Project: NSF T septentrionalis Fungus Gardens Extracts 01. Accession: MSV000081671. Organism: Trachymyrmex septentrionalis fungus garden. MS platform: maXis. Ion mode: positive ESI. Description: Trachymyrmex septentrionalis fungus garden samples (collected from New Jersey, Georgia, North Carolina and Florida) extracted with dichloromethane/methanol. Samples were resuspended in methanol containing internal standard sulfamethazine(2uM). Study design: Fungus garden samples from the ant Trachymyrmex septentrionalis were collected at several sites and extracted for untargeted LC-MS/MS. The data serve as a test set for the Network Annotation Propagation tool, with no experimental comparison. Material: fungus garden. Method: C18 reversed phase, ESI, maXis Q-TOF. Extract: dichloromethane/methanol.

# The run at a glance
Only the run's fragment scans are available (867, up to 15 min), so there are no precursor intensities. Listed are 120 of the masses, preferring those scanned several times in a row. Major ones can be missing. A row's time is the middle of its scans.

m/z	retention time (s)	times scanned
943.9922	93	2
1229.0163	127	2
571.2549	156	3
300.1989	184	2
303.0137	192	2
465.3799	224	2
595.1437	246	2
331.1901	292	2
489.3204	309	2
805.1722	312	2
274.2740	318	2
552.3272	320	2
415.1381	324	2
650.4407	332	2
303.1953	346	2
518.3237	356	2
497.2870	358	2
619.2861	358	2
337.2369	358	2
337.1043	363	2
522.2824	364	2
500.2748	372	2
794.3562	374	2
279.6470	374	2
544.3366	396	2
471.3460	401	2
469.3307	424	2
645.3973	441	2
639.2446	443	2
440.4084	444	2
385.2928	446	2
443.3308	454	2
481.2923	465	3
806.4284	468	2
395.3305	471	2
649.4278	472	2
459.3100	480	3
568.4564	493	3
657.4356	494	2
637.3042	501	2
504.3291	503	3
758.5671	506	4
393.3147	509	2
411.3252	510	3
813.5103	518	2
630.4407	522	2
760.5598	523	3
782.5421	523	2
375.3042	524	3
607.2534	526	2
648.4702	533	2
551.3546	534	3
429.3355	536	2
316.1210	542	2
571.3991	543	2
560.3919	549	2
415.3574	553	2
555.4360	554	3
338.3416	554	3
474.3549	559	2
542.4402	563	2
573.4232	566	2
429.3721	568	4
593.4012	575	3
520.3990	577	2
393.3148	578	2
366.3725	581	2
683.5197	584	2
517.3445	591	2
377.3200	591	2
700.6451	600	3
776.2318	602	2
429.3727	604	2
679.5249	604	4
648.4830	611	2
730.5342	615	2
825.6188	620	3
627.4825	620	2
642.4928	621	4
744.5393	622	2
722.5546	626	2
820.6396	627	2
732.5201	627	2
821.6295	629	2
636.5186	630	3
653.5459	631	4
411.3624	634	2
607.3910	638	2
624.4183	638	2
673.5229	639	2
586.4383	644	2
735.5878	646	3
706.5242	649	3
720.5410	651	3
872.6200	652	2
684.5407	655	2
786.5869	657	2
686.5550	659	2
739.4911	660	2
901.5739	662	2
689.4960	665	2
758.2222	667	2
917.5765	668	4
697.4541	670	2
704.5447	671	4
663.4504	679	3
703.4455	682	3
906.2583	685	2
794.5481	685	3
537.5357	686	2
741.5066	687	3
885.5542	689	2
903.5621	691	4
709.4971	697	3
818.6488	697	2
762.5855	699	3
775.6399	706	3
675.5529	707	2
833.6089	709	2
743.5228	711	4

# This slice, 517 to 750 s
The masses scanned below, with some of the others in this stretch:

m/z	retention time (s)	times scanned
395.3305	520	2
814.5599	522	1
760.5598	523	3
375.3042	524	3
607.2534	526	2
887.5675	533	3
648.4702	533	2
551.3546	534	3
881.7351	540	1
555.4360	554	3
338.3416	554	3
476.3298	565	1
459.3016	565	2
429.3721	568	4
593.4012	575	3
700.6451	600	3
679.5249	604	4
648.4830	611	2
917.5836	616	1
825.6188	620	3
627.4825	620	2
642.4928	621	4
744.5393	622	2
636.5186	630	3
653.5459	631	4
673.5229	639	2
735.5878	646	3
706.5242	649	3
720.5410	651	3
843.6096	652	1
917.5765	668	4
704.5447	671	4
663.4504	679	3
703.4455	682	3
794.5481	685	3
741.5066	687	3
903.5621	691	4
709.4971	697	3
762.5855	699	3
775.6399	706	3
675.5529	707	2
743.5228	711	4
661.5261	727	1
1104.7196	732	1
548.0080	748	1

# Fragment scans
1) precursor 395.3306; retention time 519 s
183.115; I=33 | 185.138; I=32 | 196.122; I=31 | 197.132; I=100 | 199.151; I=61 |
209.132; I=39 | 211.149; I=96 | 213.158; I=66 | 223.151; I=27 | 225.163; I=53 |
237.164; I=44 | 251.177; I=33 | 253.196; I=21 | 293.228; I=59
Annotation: Ion formula probably C28H43O+. A better scan would help confirm this.

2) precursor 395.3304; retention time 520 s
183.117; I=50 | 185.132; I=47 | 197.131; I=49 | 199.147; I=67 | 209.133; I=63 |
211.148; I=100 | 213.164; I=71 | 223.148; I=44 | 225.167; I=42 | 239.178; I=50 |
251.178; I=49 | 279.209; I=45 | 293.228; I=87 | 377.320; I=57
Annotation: Ion formula probably C28H43O+. A better scan would help confirm this. (p = 0.76).
Assigned peaks:
  183.117: C14H15+
  185.132: C14H17+
  199.147: C15H19+
  209.133: C16H17+
  211.148: C16H19+
  213.164: C16H21+
  223.148: C17H19+
  239.178: C18H23+
  251.178: C19H23+
  279.209: C21H27+
  377.320: C28H41+
Ranked candidates for C28H42O [M+H]+:
  dehydroergosterol, CC(C)C(C)C=CC(C)C1CCC2C3=CC=C4CC(O)CCC4(C)C3=CCC21C (0.15)
  C=C(C=CC(C)C1CCC2C3=CCC4CC(O)CCC4(C)C3=CCC21C)C(C)C (0.03)
  Ergosta-4,6,8,22E-tetraen-11beta-OL, CC(C)C(C)C=CC(C)C1CCC2C3=C(C(O)CC21C)C1(C)CCCC=C1C=C3 (0.03)
  CC(C)C(C)C=CC(C)C1CCC2C3=CC(O)C45CC4CCC5(C)C3=CCC21C (0.03)
  none of these (0.76)

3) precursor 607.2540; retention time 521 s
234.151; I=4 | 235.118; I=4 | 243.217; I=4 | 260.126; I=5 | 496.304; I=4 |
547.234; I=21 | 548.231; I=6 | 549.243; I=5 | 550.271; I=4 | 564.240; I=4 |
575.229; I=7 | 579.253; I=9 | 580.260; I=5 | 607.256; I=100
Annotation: Ion formula probably C35H35N4O6+.

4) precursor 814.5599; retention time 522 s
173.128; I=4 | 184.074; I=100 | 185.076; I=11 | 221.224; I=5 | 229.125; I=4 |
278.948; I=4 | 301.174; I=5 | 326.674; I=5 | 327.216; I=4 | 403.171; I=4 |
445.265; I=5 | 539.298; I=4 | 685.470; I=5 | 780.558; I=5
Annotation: Composition C44H81NO10P+; not identified further. (p = 0.91). Class: Glycerophospholipids.
Assigned peaks:
  184.074: C5H15NO4P+

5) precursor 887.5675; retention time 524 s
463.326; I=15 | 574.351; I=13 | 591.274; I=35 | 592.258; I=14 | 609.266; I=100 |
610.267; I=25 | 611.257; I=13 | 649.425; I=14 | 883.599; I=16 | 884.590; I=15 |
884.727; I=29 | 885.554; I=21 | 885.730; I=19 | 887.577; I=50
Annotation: Ion formula probably C55H75N4O6+.

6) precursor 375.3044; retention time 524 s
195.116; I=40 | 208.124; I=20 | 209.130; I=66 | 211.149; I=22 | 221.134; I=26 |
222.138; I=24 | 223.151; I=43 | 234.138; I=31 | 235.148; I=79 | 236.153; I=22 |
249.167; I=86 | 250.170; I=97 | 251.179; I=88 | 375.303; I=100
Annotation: Ion formula probably C28H39+. A better scan would help confirm this.

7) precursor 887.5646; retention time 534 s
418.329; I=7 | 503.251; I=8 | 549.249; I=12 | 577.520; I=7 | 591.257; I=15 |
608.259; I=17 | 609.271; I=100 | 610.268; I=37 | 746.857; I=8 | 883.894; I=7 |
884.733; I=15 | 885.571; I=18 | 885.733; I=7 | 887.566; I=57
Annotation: Ion formula probably C55H75N4O6+. (p = 0.57). Class: Tetrapyrroles and derivatives.
Assigned peaks:
  549.249: C33H33N4O4+
  591.257: C35H35N4O5+
  609.271: C35H37N4O6+
  887.566: precursor
Ranked candidates for C55H74N4O6 [M+H]+:
  Bacteriochlorophyll B, CC=C1c2cc3[nH]c4c(c3C)C(=O)C(C(=O)OC)c4c3nc(cc4[nH]c(cc(n2)C1C)c(C(C)=O)c4C)C(C)C3CCC(=O)OCC=C(C)CCCC(C)CCCC(C)CCCC(C)C (0.20)
  C=Cc1c2[nH]c(c1C)C=C1NC(=C3c4[nH]c(c(C)c4C(=O)C3C(=O)OC)C=c3[nH]c(c(C=O)c3CC)=C2)C(CCC(=O)OCC=C(C)CCCC(C)CCCC(C)CCCC(C)C)C1C (0.03)
  none of these (0.77)

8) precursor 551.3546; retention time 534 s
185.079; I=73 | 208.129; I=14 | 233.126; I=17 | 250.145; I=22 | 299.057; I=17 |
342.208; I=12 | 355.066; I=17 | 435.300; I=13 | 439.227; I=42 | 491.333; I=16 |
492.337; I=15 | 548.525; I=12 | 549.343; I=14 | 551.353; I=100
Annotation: Ion formula probably C29H52NaO8+. A better scan would help confirm this.

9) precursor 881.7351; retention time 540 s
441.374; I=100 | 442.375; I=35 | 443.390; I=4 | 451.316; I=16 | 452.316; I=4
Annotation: Ion formula probably C60H97O4+. This ion alone may not settle the call. (p = 0.79).
Assigned peaks:
  441.374: C30H49O2+

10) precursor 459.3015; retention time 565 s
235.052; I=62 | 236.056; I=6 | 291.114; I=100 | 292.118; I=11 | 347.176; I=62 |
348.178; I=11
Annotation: C28H44O3P+; most likely C28H43O3P as [M+H]+. No structure assigned. (p = 0.91). Class: Benzene and substituted derivatives.
Assigned peaks:
  235.052: C12H12O3P+
  291.114: C16H20O3P+
  347.176: C20H28O3P+
Ranked candidates for C28H43O3P [M+H]+:
  bis(2,4-ditert-butylphenyl) hydrogen phosphite, CC(C)(C)c1ccc(OP(O)Oc2ccc(C(C)(C)C)cc2C(C)(C)C)c(C(C)(C)C)c1 (0.49)
  bis(3,5-ditert-butylphenyl) hydrogen phosphite, CC(C)(C)c1cc(OP(O)Oc2cc(C(C)(C)C)cc(C(C)(C)C)c2)cc(C(C)(C)C)c1 (0.03)
  bis(3,4-ditert-butylphenyl) hydrogen phosphite, CC(C)(C)c1ccc(OP(O)Oc2ccc(C(C)(C)C)c(C(C)(C)C)c2)cc1C(C)(C)C (0.03)
  none of these (0.45)

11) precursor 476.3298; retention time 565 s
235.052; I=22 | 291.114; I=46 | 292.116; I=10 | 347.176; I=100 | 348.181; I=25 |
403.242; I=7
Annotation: Comes out with scan 10, and the two masses fit one molecule, C28H43O3P, as [M+H]+ there and [M+NH4]+ here. [M+NH4]+ of C28H43O3P; best candidate, uncertain: bis(2,4-ditert-butylphenyl) hydrogen phosphite, CC(C)(C)c1ccc(OP(O)Oc2ccc(C(C)(C)C)cc2C(C)(C)C)c(C(C)(C)C)c1. (p = 0.57). Class: Benzene and substituted derivatives.
Assigned peaks:
  235.052: C12H12O3P+
  291.114: C16H20O3P+
  347.176: C20H28O3P+
Ranked candidates for C28H43O3P [M+NH4]+:
  bis(2,4-ditert-butylphenyl) hydrogen phosphite, CC(C)(C)c1ccc(OP(O)Oc2ccc(C(C)(C)C)cc2C(C)(C)C)c(C(C)(C)C)c1 (0.57)
  none of these (0.43)

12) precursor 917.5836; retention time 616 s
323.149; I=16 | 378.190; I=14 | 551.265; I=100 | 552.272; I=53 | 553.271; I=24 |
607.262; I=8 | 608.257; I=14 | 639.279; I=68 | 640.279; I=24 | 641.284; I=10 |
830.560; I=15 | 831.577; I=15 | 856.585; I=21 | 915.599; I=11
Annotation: Ion formula probably C45H87N2NaO13P+. This ion alone may not settle the call.

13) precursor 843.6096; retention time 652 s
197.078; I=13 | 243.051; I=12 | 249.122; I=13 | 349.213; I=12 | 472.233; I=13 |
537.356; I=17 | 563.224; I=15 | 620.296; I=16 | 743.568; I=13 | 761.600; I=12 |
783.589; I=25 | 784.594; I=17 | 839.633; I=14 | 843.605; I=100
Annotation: Mass differences fit C2H4O2 to 783.589.

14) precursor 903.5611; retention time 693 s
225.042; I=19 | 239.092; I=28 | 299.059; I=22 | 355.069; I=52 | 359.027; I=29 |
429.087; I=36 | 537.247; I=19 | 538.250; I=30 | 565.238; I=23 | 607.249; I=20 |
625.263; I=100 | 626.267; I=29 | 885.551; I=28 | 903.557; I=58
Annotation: Composition C55H75N4O7+; not identified further. (p = 1.00).
Assigned peaks:
  225.042: C13H7NO3+•
  355.069: C18H13NO7+•
  537.247: C32H33N4O4+
  538.250: C38H34O3+•
  625.263: C35H37N4O7+
  885.551: C55H73N4O6+
  903.557: precursor

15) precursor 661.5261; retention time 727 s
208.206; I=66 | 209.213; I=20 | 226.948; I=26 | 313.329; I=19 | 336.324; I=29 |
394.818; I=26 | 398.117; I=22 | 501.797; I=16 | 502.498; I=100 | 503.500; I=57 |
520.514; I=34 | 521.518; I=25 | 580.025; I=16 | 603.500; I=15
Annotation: Probably PE-Cer 34:1;O2, C36H73N2O6P, as [M+H]+.

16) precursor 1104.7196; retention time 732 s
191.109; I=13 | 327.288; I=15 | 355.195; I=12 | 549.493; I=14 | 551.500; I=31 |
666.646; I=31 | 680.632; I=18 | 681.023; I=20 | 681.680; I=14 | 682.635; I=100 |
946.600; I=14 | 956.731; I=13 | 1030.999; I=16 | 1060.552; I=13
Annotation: [M+H]+ of C54H106NO19P; a weak lead is MIPC-D (C24), CCCCCCCCCCCCCCCCCCCCCC(O)C(O)C(=O)NC(COP(=O)(O)OC1C(O)C(O)C(O)C(O)C1OC1OC(CO)C(O)C(O)C1O)C(O)C(O)CCCCCCCCCCCCCC or something close to it. A better scan would help confirm this. (p = 0.51).
Assigned peaks:
  327.288: C20H39O3+
  355.195: C15H31O9+
  681.680: C47H87NO+•
  682.635: C42H84NO5+
Ranked candidates for C54H106NO19P [M+H]+:
  MIPC-D (C24), CCCCCCCCCCCCCCCCCCCCCC(O)C(O)C(=O)NC(COP(=O)(O)OC1C(O)C(O)C(O)C(O)C1OC1OC(CO)C(O)C(O)C1O)C(O)C(O)CCCCCCCCCCCCCC (0.17)
  none of these (0.83)

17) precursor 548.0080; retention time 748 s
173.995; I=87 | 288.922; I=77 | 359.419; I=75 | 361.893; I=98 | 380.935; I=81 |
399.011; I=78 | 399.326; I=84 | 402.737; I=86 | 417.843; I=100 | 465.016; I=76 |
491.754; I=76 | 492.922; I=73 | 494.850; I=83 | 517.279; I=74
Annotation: Reads as inorganic or metal-containing ion. (p = 0.65)

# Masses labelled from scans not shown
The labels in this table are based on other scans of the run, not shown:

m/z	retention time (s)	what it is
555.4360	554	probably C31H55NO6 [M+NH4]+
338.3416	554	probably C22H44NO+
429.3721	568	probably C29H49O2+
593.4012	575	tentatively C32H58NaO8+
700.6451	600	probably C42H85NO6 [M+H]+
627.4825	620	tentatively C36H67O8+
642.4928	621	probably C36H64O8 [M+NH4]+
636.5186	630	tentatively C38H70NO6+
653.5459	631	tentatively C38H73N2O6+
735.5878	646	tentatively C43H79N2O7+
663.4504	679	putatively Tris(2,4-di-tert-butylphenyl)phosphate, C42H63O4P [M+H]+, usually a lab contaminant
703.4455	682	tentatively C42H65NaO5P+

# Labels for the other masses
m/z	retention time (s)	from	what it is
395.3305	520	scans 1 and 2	tentatively C28H43O+
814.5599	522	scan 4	C44H81NO10P+
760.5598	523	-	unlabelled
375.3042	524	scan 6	tentatively C28H39+
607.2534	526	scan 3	tentatively C35H35N4O6+
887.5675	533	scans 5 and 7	tentatively C55H75N4O6+
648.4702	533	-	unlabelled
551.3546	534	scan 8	tentatively C29H52NaO8+
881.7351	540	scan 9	tentatively C60H97O4+
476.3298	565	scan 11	tentatively bis(2,4-ditert-butylphenyl) hydrogen phosphite, C28H43O3P [M+NH4]+, usually a lab contaminant
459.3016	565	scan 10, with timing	probably [M+H]+ of the molecule that gives 476.3298 (C28H43O3P), usually a lab contaminant
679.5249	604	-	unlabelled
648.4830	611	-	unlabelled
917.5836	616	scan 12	tentatively C45H87N2NaO13P+
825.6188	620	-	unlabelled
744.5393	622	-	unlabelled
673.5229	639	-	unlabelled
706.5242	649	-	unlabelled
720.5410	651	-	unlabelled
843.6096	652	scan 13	unlabelled
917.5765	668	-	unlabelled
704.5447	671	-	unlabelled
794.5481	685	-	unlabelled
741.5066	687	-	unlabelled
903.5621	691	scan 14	C55H75N4O7+
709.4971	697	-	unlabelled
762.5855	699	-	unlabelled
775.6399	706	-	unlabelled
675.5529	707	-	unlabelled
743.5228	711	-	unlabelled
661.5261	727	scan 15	likely PE-Cer 34:1;O2, C36H73N2O6P [M+H]+
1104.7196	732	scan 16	tentatively MIPC-D (C24) or an isomer, C54H106NO19P [M+H]+
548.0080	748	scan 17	probably an inorganic or metal-containing ion

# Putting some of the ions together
- At 565 s, 2 masses probably come from one molecule, tentatively bis(2,4-ditert-butylphenyl) hydrogen phosphite (C28H43O3P), usually a lab contaminant: 476.3298 [M+NH4]+ and 459.3016 [M+H]+.